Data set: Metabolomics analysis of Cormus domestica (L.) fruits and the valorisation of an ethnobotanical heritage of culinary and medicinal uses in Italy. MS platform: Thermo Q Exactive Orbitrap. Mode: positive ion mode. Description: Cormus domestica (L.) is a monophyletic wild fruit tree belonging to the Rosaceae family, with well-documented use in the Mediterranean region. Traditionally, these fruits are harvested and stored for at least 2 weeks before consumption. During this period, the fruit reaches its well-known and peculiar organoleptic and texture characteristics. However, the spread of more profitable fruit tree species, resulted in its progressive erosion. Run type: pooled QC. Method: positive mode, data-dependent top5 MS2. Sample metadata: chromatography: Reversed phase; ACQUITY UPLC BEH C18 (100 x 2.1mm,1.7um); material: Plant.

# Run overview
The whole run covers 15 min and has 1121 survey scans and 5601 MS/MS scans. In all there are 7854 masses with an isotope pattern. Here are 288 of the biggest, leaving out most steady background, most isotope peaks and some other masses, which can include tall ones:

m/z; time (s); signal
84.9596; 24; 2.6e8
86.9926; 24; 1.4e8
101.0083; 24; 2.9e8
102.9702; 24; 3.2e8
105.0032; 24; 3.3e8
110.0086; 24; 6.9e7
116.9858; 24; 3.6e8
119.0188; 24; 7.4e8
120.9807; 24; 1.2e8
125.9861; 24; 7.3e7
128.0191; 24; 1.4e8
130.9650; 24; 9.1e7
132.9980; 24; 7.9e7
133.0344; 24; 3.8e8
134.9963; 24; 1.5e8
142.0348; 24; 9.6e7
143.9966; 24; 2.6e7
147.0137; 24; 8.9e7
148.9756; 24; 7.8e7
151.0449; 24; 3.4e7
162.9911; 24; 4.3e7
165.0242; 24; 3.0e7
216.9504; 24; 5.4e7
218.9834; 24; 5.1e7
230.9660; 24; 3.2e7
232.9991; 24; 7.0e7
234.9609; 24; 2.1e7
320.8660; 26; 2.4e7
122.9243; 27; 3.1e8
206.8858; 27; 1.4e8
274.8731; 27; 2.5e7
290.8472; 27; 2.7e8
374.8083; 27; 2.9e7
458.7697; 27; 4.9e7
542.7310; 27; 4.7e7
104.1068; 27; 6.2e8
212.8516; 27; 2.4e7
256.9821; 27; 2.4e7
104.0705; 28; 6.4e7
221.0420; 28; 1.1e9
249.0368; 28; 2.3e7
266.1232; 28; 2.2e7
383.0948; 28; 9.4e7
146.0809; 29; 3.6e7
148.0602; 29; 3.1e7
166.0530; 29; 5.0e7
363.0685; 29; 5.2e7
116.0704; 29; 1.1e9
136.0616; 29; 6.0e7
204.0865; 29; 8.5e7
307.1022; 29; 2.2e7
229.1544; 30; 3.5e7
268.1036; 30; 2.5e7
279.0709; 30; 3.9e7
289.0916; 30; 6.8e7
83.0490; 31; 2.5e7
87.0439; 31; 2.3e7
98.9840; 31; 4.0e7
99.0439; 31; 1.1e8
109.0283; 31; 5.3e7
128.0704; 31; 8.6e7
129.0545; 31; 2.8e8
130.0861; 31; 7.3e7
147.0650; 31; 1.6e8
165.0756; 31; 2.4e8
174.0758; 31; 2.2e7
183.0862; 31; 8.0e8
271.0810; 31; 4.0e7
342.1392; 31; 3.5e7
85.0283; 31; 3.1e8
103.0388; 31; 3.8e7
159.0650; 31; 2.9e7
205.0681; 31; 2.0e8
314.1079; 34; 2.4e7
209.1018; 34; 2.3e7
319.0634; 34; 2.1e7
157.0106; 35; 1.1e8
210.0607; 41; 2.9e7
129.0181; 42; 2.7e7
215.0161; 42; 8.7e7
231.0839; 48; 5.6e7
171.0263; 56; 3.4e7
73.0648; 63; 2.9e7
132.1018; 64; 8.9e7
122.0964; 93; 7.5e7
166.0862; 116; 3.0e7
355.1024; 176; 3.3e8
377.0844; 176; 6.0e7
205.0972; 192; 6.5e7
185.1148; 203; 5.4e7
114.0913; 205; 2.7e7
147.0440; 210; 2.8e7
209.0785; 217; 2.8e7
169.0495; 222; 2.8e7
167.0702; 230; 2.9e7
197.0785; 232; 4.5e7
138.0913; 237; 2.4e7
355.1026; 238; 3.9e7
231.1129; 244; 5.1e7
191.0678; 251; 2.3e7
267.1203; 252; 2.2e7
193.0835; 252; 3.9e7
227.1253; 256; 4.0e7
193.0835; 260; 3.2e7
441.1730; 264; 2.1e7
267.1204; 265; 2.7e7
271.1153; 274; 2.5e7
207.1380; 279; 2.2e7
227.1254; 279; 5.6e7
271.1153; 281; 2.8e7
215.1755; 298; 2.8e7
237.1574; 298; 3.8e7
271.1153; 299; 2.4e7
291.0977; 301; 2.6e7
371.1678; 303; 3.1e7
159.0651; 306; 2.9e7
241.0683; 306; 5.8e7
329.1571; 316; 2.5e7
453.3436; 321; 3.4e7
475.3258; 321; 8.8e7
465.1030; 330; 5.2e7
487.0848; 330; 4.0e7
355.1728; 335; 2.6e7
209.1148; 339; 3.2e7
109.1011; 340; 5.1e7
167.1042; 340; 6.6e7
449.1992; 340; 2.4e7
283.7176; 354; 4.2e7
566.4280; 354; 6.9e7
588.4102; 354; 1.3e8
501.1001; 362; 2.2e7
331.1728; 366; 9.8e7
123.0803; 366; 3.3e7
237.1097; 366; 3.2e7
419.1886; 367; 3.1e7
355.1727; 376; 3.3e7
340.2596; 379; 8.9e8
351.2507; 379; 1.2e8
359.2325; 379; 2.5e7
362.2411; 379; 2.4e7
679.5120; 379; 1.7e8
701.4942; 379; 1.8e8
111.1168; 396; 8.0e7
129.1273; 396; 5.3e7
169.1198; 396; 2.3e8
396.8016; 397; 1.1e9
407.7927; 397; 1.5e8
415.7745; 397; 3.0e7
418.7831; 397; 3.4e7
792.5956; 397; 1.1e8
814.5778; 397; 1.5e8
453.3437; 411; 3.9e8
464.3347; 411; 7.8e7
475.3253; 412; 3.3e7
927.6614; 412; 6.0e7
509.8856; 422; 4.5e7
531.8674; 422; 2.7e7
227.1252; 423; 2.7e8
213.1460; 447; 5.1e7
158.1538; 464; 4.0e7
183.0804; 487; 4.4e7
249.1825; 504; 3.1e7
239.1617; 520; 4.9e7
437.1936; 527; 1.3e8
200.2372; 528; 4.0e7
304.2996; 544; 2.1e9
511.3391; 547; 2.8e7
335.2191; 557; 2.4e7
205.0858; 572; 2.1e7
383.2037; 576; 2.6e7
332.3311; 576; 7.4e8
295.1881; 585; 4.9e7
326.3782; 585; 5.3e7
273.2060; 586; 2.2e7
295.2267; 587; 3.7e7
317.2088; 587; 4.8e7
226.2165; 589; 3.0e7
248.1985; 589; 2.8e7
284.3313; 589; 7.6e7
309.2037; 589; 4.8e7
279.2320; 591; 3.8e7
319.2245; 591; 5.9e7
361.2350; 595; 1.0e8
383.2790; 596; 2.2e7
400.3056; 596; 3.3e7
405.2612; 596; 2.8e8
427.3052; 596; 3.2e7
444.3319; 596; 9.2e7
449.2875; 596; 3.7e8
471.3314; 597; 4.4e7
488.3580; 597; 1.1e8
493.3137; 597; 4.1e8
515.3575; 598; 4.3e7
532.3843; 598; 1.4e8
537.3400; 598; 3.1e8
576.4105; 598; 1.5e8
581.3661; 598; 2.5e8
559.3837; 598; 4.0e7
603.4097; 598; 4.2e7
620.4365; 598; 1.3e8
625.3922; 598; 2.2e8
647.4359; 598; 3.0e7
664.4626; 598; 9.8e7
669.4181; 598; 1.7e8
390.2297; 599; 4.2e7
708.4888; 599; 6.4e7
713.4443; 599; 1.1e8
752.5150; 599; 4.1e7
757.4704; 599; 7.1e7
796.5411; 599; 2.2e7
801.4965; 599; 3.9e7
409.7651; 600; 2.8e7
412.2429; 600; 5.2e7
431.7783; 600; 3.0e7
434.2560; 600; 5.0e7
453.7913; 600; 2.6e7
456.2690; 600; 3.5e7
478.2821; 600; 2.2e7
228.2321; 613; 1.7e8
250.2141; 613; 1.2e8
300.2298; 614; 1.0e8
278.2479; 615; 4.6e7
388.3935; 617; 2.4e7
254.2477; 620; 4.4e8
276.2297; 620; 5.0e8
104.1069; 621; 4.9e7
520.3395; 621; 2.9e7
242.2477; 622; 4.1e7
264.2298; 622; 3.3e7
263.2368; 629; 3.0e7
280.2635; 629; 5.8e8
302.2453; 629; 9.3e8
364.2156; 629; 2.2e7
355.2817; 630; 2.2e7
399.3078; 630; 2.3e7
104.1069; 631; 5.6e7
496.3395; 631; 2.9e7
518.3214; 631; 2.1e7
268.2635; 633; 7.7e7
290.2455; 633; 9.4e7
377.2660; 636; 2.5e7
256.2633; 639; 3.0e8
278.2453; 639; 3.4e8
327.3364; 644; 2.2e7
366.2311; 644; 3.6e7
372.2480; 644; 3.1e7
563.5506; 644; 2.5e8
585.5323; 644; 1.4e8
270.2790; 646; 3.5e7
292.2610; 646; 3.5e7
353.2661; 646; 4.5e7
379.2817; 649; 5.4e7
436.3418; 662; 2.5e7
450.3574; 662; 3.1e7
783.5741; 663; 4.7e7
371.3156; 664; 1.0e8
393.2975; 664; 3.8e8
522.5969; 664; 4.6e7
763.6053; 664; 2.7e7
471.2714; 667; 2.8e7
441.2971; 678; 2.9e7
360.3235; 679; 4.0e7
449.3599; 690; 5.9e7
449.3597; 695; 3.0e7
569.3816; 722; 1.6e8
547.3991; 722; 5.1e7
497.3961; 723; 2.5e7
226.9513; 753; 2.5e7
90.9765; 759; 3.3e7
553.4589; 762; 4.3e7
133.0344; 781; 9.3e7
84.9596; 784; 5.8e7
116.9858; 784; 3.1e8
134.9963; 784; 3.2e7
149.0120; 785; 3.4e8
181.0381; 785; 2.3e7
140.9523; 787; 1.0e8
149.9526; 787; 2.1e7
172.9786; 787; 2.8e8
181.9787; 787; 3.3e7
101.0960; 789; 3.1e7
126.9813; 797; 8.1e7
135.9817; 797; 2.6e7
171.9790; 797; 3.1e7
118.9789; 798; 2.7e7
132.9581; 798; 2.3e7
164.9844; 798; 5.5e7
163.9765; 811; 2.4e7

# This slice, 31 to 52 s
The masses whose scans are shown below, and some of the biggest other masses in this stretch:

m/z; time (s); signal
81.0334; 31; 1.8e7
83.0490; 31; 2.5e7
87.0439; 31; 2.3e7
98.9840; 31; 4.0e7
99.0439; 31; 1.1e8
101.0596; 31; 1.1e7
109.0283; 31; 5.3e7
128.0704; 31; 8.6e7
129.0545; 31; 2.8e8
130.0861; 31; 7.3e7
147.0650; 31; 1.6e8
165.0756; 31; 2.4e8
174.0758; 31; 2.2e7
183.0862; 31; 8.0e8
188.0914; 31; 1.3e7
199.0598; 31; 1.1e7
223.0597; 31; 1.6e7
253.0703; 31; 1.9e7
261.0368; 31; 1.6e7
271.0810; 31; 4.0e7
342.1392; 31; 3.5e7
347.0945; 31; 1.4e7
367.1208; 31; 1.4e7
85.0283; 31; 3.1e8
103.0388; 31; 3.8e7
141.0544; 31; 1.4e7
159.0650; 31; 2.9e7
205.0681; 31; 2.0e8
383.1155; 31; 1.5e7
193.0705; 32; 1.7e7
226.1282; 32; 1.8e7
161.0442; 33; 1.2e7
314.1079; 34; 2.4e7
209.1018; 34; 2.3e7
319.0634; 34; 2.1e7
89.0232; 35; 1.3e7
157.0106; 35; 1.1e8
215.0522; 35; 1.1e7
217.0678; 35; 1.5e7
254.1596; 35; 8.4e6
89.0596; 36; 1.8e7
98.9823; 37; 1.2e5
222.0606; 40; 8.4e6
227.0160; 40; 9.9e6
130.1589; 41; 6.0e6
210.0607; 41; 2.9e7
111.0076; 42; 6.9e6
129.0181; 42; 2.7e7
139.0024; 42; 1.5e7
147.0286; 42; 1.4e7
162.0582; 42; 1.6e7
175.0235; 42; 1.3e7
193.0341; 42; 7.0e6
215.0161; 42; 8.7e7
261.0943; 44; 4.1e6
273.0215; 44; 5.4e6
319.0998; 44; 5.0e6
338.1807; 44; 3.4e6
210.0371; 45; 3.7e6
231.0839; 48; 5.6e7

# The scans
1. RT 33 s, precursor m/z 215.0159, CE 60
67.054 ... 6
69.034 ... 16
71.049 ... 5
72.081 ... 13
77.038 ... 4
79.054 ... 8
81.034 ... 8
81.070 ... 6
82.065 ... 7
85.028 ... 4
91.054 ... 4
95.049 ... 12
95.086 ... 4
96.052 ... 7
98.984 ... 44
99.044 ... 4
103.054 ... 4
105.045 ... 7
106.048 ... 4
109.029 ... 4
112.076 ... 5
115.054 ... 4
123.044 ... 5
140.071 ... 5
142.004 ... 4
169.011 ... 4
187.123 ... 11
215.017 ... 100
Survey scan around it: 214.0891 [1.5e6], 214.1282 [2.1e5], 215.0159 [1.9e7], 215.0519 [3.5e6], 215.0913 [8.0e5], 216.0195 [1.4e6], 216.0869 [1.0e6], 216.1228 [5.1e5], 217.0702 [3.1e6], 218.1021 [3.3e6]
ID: Tentatively Citric acid, O=C(O)CC(O)(CC(=O)O)C(=O)O (C6H8O7, [M+Na]+). Another ion of the same compound would help confirm this. Estimated probability 0.51.
Assigned peaks:
- 215.017: precursor
- 169.011: C5H6NaO5+
- 85.028: C4H5O2+
- 69.034: C4H5O+

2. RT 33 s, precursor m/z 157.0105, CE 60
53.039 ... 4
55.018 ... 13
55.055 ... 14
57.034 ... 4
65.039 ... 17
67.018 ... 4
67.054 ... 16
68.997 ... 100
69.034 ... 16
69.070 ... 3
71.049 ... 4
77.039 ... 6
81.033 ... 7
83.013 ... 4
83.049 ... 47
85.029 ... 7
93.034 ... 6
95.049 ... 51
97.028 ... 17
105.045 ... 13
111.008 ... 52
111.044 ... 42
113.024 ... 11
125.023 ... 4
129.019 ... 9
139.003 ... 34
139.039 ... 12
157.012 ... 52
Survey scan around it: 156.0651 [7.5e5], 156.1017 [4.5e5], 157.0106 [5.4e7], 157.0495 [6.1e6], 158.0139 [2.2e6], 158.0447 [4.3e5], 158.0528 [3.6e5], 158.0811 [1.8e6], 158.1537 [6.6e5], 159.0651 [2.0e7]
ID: Best ion formula, uncertain: C4H6NaO5+. Another ion of the same compound would help confirm this.

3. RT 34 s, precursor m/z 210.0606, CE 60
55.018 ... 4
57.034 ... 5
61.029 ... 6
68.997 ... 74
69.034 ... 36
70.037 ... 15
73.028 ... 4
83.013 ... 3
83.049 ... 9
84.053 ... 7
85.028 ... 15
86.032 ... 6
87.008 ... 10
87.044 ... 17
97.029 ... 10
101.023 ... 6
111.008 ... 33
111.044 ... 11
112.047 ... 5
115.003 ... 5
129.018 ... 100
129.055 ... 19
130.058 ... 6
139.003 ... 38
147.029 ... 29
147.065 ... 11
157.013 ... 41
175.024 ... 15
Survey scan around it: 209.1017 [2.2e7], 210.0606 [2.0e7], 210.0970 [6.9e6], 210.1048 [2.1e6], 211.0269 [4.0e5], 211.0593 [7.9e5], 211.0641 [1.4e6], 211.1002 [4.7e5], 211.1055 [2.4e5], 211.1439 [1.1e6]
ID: Comes out with scan 1, and together they fit one molecule, C6H8O7, as [M+Na]+ there and [M+NH4]+ here. Tentatively Citric acid, O=C(O)CC(O)(CC(=O)O)C(=O)O (C6H8O7, [M+NH4]+). Estimated probability 0.55.
Assigned peaks:
- 175.024: C6H7O6+
- 157.013: C6H5O5+
- 147.029: C5H7O5+
- 129.018: C5H5O4+
- 115.003: C4H3O4+
- 111.008: C5H3O3+
- 101.023: C4H5O3+
- 97.029: C5H5O2+
- 87.044: C4H7O2+
- 87.008: C3H3O3+
- 85.028: C4H5O2+
- 83.049: C5H7O+
- 69.034: C4H5O+
- 68.997: C3HO2+
- 61.029: C2H5O2+
- 57.034: C3H5O+
- 55.018: C3H3O+
Possible structures for C6H8O7 [M+NH4]+ (probability):
- 55% Citric acid, O=C(O)CC(O)(CC(=O)O)C(=O)O
- 8% 2-(dioxiran-3-ylmethyl)-2-hydroxybutanedioic acid, O=C(O)CC(O)(CC1OO1)C(=O)O
- 7% 2-[(3R)-3,5,5-trihydroxy-2-oxooxolan-3-yl]acetic acid, O=C(O)CC1(O)CC(O)(O)OC1=O
- 30% something else

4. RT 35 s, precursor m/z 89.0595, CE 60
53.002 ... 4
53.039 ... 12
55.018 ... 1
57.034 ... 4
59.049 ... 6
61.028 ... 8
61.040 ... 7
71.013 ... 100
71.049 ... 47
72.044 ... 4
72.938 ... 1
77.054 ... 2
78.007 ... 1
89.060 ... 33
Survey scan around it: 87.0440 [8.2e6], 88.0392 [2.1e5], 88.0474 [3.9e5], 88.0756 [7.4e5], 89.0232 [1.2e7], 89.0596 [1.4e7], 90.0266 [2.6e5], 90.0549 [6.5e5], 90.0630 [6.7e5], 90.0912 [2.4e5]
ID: Likely formula C4H8O2 ([M+H]+, ion C4H9O2+).

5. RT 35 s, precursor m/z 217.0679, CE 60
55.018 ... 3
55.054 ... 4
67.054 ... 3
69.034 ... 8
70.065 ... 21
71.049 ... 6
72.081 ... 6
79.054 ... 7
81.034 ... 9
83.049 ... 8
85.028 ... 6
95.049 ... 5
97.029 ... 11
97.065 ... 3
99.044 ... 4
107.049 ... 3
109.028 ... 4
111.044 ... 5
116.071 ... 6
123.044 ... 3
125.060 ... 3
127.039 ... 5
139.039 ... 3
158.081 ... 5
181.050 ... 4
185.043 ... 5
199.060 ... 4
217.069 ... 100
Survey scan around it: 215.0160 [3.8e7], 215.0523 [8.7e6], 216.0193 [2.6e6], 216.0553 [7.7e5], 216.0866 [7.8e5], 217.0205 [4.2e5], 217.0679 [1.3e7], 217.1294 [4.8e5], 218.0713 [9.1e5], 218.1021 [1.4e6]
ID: Mass differences fit CH4O to 185.043. By mass alone: 107.049 C7H7O+, 81.034 C5H5O+, 79.054 C6H7+, 71.049 C4H7O+, 70.065 C4H8N+, 67.054 C5H7+, 55.054 C4H7+, 55.018 C3H3O+. Often a marker: 70.065 (proline immonium); isomers are possible. No confident formula. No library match.

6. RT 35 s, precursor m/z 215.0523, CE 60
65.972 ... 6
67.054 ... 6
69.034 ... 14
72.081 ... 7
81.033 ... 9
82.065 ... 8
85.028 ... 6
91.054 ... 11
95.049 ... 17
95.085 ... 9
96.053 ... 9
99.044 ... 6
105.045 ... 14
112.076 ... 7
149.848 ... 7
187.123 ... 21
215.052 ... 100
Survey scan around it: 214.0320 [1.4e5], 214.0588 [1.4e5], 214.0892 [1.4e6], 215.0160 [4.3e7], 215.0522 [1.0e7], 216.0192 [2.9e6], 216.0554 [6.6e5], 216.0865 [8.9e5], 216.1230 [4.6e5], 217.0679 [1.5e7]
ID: Likely formula C7H12O6 ([M+Na]+, ion C7H12NaO6+). Another ion of the same compound would help confirm this. Estimated probability 0.86. The spectrum may be mixed.
Assigned peaks:
- 215.052: precursor
- 99.044: C5H7O2+
- 95.049: C6H7O+
- 85.028: C4H5O2+
- 81.033: C5H5O+
- 69.034: C4H5O+
- 67.054: C5H7+

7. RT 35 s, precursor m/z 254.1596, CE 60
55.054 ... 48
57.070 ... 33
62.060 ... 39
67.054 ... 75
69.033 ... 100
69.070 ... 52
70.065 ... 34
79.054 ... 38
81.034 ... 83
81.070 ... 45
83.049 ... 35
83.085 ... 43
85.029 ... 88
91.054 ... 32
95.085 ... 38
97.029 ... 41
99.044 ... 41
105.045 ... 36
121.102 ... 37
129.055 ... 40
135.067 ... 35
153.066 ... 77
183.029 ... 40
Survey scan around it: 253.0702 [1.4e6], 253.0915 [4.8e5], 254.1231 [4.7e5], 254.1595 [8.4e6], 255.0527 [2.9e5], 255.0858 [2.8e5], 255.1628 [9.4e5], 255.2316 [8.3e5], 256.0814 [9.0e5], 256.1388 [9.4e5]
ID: Best ion formula, uncertain: C10H24NO6+. A better scan would help confirm this. Estimated probability 0.73.
Assigned peaks:
- 129.055: C6H9O3+
- 121.102: C9H13+
- 99.044: C5H7O2+
- 97.029: C5H5O2+
- 95.085: C7H11+
- 91.054: C7H7+
- 85.029: C4H5O2+
- 83.085: C6H11+
- 83.049: C5H7O+
- 81.070: C6H9+
- 81.034: C5H5O+
- 79.054: C6H7+
- 70.065: C4H8N+
- 69.070: C5H9+
- 69.033: C4H5O+
- 67.054: C5H7+
- 62.060: C2H8NO+
- 57.070: C4H9+
- 55.054: C4H7+

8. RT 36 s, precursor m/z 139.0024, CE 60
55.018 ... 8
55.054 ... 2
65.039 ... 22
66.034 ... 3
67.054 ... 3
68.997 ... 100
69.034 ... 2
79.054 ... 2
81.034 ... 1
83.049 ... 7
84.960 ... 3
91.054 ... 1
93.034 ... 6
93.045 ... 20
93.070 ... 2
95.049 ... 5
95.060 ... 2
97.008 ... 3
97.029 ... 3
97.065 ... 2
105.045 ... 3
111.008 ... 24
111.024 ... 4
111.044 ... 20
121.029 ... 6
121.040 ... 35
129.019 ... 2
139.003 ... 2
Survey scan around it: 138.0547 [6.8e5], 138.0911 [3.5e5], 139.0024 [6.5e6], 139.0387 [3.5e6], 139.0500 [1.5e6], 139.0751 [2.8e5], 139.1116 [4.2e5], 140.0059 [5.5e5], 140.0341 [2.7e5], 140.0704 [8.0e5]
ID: Best ion formula, uncertain: C6H3O4+. Estimated probability 0.87.
Assigned peaks:
- 139.003: precursor
- 111.008: C5H3O3+
- 68.997: C3HO2+
- 55.018: C3H3O+

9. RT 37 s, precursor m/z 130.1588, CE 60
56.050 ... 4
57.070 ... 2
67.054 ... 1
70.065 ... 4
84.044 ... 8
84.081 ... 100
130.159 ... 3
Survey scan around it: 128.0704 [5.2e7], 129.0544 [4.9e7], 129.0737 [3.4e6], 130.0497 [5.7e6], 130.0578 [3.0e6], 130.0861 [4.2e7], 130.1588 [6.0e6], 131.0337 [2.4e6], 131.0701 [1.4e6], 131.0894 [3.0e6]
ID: Best ion formula, uncertain: C8H20N+. Some main peaks are unassigned, so the spectrum may be mixed. The spectrum may be mixed.

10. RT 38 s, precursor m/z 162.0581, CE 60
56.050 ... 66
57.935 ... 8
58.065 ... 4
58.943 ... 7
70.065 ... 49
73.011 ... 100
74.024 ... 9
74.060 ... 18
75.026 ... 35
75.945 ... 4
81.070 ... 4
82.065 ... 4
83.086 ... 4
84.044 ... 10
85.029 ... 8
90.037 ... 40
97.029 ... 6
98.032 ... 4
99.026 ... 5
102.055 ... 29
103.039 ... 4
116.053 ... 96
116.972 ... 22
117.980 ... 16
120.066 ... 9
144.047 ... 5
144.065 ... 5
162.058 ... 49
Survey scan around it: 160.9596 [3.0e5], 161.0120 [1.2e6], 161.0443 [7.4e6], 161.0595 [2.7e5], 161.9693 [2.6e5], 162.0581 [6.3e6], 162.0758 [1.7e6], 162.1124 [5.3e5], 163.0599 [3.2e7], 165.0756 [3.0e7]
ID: Mass differences fit CH2O2 to 116.053. By mass alone: 102.055 C4H8NO2+, 85.029 C4H5O2+, 84.044 C4H6NO+, 74.060 C3H8NO+, 74.024 C2H4NO2+, 70.065 C4H8N+, 56.050 C3H6N+. Often a marker: 70.065 (proline immonium); isomers are possible. No confident formula. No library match. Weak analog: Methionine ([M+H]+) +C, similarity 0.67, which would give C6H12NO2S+.

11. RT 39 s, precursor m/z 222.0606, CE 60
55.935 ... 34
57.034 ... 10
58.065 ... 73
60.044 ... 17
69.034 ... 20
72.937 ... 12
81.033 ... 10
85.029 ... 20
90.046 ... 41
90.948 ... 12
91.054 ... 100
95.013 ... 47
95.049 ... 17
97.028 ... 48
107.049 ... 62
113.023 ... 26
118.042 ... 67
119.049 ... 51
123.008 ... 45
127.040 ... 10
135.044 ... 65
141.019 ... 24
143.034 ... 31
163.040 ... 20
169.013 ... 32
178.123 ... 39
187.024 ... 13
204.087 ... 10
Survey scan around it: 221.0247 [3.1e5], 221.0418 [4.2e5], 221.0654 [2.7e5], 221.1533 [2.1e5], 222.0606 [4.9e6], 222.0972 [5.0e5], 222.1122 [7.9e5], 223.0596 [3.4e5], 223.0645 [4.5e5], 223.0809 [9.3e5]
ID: Best ion formula, uncertain: C7H12NO7+. The call may need more than this one scan.

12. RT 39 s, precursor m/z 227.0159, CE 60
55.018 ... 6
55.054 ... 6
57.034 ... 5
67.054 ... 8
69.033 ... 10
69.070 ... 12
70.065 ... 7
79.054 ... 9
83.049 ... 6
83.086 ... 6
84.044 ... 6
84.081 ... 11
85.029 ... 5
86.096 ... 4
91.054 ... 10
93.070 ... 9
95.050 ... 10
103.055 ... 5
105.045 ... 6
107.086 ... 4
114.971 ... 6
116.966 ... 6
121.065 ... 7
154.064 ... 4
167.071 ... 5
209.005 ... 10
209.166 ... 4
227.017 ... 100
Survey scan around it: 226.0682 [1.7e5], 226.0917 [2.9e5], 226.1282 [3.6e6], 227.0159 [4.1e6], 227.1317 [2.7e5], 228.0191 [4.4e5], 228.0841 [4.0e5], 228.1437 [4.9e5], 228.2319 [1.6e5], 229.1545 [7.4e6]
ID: Mass differences fit H2O to 209.005. By mass alone: 85.029 C4H5O2+, 69.033 C4H5O+, 57.034 C3H5O+, 55.018 C3H3O+. No confident formula. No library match.

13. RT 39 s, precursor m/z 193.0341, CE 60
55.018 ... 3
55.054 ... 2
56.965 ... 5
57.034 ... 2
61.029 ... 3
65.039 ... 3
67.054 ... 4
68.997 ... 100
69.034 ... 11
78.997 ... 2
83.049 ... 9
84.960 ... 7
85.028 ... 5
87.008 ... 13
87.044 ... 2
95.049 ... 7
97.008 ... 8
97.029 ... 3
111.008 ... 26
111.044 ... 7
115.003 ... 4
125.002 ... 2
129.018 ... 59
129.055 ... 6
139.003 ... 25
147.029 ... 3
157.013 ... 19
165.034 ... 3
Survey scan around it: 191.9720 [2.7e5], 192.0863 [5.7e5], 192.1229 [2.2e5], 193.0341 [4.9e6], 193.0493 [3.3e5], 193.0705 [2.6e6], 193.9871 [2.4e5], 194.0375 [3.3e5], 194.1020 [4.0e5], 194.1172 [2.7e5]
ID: Comes out with scan 1, and the two masses fit one molecule, C6H8O7, as [M+Na]+ there and [M+H]+ here. Tentative: Citric acid (C6H8O7, [M+H]+), O=C(O)CC(O)(CC(=O)O)C(=O)O, or a close isomer.
Assigned peaks:
- 129.018: C5H5O4+
- 115.003: C4H3O4+
- 111.008: C5H3O3+
- 87.008: C3H3O3+
- 68.997: C3HO2+

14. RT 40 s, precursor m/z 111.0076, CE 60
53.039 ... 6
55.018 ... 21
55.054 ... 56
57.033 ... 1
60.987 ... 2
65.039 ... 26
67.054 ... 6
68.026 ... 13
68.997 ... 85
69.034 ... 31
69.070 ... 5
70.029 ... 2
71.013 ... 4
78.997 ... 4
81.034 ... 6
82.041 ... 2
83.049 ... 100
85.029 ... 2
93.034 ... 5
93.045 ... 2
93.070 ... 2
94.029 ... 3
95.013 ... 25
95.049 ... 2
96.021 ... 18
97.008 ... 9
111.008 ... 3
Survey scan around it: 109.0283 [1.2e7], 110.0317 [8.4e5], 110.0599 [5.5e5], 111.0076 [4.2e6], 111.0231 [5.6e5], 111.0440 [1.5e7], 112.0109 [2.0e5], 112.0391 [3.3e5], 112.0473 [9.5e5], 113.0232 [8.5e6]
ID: Best ion formula, uncertain: C5H3O3+. The spectrum may be mixed.

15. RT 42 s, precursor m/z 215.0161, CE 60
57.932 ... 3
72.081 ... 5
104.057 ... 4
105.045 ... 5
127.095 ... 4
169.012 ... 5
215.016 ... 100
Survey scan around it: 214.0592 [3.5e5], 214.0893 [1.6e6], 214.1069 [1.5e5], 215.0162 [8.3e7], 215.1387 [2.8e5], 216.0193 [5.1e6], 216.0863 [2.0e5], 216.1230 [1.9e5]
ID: Best ion formula, uncertain: C6H8NaO7+. A better scan would help confirm this.

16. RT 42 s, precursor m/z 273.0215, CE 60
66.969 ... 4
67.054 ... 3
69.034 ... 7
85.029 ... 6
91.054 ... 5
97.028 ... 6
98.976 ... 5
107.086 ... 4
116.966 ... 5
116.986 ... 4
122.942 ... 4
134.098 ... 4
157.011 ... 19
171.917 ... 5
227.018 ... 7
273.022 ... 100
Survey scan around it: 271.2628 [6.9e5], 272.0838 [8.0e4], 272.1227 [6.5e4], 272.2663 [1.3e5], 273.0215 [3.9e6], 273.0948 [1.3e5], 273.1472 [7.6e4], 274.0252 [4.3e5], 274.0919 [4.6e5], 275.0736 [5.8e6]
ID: By mass alone: 85.029 C4H5O2+, 69.034 C4H5O+, 67.054 C5H7+. No confident formula. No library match.

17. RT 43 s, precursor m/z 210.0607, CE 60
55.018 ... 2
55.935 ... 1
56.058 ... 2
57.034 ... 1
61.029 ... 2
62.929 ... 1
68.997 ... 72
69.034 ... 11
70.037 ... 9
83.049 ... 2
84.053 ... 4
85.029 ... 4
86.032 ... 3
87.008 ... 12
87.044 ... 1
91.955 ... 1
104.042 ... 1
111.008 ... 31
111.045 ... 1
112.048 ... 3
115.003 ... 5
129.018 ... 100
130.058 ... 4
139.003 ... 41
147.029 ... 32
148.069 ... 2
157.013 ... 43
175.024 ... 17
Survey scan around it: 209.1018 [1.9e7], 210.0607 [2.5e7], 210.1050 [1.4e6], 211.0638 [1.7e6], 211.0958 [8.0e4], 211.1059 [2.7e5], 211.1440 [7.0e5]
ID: Appears at about the same time as scan 1, and together they fit one molecule, C6H8O7, as [M+Na]+ there and [M+NH4]+ here. Likely Citric acid, O=C(O)CC(O)(CC(=O)O)C(=O)O (C6H8O7, [M+NH4]+). Estimated probability 0.82.
Assigned peaks:
- 175.024: C6H7O6+
- 157.013: C6H5O5+
- 147.029: C5H7O5+
- 129.018: C5H5O4+
- 115.003: C4H3O4+
- 111.008: C5H3O3+
- 87.008: C3H3O3+
- 69.034: C4H5O+
- 68.997: C3HO2+
Possible structures for C6H8O7 [M+NH4]+ (probability):
- 82% Citric acid, O=C(O)CC(O)(CC(=O)O)C(=O)O
- 18% something else

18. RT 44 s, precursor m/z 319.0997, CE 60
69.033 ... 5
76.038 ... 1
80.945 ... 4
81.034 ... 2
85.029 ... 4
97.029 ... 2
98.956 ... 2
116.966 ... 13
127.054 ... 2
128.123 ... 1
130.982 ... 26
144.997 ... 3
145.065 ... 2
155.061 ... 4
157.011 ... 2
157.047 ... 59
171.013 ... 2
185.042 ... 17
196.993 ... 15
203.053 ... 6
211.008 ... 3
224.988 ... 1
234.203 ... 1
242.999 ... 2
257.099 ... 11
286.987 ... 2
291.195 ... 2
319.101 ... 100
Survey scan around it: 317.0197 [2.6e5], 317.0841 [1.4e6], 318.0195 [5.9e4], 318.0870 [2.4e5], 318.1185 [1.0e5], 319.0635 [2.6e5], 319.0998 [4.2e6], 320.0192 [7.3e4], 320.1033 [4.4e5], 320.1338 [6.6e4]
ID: Likely formula C11H20O9 ([M+Na]+, ion C11H20NaO9+). Estimated probability 0.98.
Assigned peaks:
- 319.101: precursor
- 257.099: C10H18NaO6+
- 211.008: C5H7O9+
- 203.053: C6H12NaO6+
- 185.042: C6H10NaO5+
- 157.047: C5H10NaO4+
- 85.029: C4H5O2+
- 69.033: C4H5O+

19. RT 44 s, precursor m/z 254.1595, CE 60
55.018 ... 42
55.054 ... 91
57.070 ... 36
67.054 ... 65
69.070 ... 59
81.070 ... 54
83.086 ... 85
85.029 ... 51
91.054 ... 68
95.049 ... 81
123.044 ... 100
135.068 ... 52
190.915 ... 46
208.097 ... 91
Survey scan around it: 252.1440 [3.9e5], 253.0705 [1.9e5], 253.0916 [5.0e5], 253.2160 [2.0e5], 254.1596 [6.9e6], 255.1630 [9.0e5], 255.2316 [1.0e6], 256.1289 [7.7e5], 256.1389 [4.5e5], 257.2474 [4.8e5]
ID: Best ion formula, uncertain: C10H24NO6+. A better scan would help confirm this. Estimated probability 0.73.
Assigned peaks:
- 135.068: C8H9NO+•
- 123.044: C7H7O2+
- 95.049: C6H7O+
- 91.054: C7H7+
- 85.029: C4H5O2+
- 83.086: C6H11+
- 81.070: C6H9+
- 69.070: C5H9+
- 67.054: C5H7+
- 57.070: C4H9+
- 55.054: C4H7+
- 55.018: C3H3O+

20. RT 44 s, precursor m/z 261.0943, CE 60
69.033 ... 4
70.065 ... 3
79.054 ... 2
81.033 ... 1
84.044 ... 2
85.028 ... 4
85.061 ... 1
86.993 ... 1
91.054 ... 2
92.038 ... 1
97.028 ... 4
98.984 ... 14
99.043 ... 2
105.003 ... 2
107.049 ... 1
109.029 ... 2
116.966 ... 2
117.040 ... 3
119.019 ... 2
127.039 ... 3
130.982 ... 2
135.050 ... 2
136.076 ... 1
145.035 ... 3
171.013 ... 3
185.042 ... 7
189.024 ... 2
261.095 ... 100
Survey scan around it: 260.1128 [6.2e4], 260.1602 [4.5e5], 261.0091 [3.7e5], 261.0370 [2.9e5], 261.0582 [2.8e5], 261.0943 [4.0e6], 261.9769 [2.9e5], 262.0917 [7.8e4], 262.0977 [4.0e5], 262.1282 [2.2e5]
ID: By mass alone: 136.076 C8H10NO+, 109.029 C6H5O2+, 107.049 C7H7O+, 97.028 C5H5O2+, 91.054 C7H7+, 85.028 C4H5O2+, 84.044 C4H6NO+, 81.033 C5H5O+, 79.054 C6H7+, 70.065 C4H8N+, 69.033 C4H5O+. Often a marker: 70.065 (proline immonium); isomers are possible. No confident formula. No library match.

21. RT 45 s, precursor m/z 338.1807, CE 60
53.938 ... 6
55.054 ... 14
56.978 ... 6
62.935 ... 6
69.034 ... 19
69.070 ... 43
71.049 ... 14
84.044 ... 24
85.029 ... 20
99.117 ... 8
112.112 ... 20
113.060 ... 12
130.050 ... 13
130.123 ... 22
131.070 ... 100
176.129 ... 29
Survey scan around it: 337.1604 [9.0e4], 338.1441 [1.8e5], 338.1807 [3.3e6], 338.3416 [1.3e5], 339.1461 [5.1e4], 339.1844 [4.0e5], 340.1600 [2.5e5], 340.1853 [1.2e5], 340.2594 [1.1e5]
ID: The ion is C14H28NO8+. Estimated probability 0.96.
Assigned peaks:
- 176.129: C8H18NO3+
- 131.070: C6H11O3+
- 130.123: C7H16NO+
- 130.050: C5H8NO3+
- 113.060: C6H9O2+
- 112.112: C7H14N+
- 99.117: C7H15+
- 85.029: C4H5O2+
- 84.044: C4H6NO+
- 71.049: C4H7O+
- 69.070: C5H9+
- 69.034: C4H5O+
- 55.054: C4H7+

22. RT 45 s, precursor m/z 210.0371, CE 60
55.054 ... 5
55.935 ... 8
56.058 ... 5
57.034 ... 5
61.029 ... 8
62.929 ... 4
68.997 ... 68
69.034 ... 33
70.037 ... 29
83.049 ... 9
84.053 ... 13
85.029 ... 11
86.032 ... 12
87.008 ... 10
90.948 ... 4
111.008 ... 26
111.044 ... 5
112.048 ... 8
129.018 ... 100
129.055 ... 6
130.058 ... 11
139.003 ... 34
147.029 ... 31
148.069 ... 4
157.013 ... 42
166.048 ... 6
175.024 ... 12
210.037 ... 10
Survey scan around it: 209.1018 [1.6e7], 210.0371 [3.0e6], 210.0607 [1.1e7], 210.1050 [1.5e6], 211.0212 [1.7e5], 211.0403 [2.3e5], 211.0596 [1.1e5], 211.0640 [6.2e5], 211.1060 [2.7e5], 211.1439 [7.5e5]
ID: The ion is C7H9NNaO5+. Another ion of the same compound would help confirm this. Estimated probability 0.98.
Assigned peaks:
- 210.037: precursor
- 166.048: C6H9NNaO3+
- 157.013: C6H5O5+
- 147.029: C5H7O5+
- 129.055: C6H9O3+
- 129.018: C5H5O4+
- 111.044: C6H7O2+
- 111.008: C5H3O3+
- 87.008: C3H3O3+
- 85.029: C4H5O2+
- 83.049: C5H7O+
- 69.034: C4H5O+
- 68.997: C3HO2+
- 61.029: C2H5O2+
- 57.034: C3H5O+
- 55.054: C4H7+

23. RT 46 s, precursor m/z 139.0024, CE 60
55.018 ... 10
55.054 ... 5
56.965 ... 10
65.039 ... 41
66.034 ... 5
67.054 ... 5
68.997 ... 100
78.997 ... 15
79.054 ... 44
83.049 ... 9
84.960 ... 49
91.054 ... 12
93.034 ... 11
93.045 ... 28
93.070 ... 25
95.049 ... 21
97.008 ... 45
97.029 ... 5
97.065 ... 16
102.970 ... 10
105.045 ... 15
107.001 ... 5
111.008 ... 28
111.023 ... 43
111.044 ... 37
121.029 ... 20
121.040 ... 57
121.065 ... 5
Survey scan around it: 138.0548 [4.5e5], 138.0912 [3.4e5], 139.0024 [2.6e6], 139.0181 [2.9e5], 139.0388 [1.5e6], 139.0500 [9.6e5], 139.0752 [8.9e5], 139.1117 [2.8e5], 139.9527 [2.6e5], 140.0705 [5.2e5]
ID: Comes out with scan 17, which has this ion among its fragments, so it may be a piece formed before the scan. Without that clue: Best ion formula, uncertain: C6H3O4+. Some main peaks are unassigned, so the spectrum may be mixed. The spectrum may be mixed.

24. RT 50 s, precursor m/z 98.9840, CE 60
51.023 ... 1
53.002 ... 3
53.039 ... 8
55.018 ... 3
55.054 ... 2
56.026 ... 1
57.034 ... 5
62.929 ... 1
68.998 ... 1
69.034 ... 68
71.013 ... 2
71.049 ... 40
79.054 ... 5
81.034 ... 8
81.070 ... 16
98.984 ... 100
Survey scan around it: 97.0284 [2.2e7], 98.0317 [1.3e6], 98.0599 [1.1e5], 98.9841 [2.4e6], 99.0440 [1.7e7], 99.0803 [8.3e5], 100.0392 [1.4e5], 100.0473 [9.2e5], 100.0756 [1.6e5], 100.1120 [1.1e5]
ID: No confident formula. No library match. The spectrum may be mixed.

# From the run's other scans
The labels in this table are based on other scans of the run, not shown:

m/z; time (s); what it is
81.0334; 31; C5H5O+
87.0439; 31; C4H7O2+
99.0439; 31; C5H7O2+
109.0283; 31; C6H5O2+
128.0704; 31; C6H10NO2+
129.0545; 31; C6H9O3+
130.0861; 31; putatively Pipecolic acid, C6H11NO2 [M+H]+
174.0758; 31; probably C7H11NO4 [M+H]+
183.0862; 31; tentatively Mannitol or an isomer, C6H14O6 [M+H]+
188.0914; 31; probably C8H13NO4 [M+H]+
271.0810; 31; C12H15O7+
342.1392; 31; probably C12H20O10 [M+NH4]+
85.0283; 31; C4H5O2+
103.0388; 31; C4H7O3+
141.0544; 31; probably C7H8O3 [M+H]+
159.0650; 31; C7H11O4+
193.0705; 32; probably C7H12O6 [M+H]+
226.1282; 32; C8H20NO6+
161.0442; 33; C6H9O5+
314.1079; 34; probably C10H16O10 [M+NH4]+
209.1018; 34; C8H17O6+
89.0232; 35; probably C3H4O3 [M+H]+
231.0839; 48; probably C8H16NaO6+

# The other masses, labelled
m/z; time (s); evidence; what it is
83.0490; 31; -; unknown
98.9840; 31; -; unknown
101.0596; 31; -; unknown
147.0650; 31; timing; probably [M+H-2H2O]+ of the molecule that gives 183.0862 (tentatively Mannitol or an isomer)
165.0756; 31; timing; probably [M+H-H2O]+ of the molecule that gives 183.0862 (tentatively Mannitol or an isomer)
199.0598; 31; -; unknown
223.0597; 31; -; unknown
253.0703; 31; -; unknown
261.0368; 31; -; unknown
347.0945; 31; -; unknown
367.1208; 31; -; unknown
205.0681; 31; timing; probably [M+Na]+ of the molecule that gives 183.0862 (tentatively Mannitol or an isomer)
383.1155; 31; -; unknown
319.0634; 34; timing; probably [M+Na]+ of the molecule that gives 314.1079 (C10H16O10)
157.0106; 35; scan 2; tentatively C4H6NaO5+
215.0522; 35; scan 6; probably C7H12O6 [M+Na]+ (the spectrum may be mixed)
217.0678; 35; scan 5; unknown
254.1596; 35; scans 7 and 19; tentatively C10H24NO6+
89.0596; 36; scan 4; probably C4H8O2 [M+H]+
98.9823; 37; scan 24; unknown
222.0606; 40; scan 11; tentatively C7H12NO7+
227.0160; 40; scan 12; unknown
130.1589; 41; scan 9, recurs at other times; tentatively C8H20N+ (the spectrum may be mixed) (perhaps background, or a peak's tail)
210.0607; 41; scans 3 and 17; likely Citric acid, C6H8O7 [M+NH4]+
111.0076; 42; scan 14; tentatively C5H3O3+ (the spectrum may be mixed)
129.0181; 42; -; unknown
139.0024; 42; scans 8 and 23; tentatively C6H3O4+
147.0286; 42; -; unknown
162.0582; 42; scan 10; unknown
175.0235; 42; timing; probably [M+H-H2O]+ of the molecule that gives 210.0607 (likely Citric acid)
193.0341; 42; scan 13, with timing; probably [M+H]+ of the molecule that gives 210.0607 (likely Citric acid)
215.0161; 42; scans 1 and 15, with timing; probably [M+Na]+ of the molecule that gives 210.0607 (likely Citric acid)
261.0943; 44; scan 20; unknown
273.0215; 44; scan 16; unknown
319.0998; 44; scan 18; probably C11H20O9 [M+Na]+
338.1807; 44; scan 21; C14H28NO8+
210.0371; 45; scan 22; probably C7H9NNaO5+

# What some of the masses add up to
- At 31 s, 4 masses probably come from one molecule, tentatively Mannitol or an isomer (C6H14O6): 183.0862 [M+H]+, 205.0681 [M+Na]+, 165.0756 [M+H-H2O]+ and 147.0650 [M+H-2H2O]+.
- At 34 s, 2 masses probably come from one molecule, C10H16O10: 314.1079 [M+NH4]+ and 319.0634 [M+Na]+.
- At 41 s, 4 masses probably come from one molecule, likely Citric acid (C6H8O7): 210.0607 [M+NH4]+, 193.0341 [M+H]+, 215.0161 [M+Na]+ and 175.0235 [M+H-H2O]+.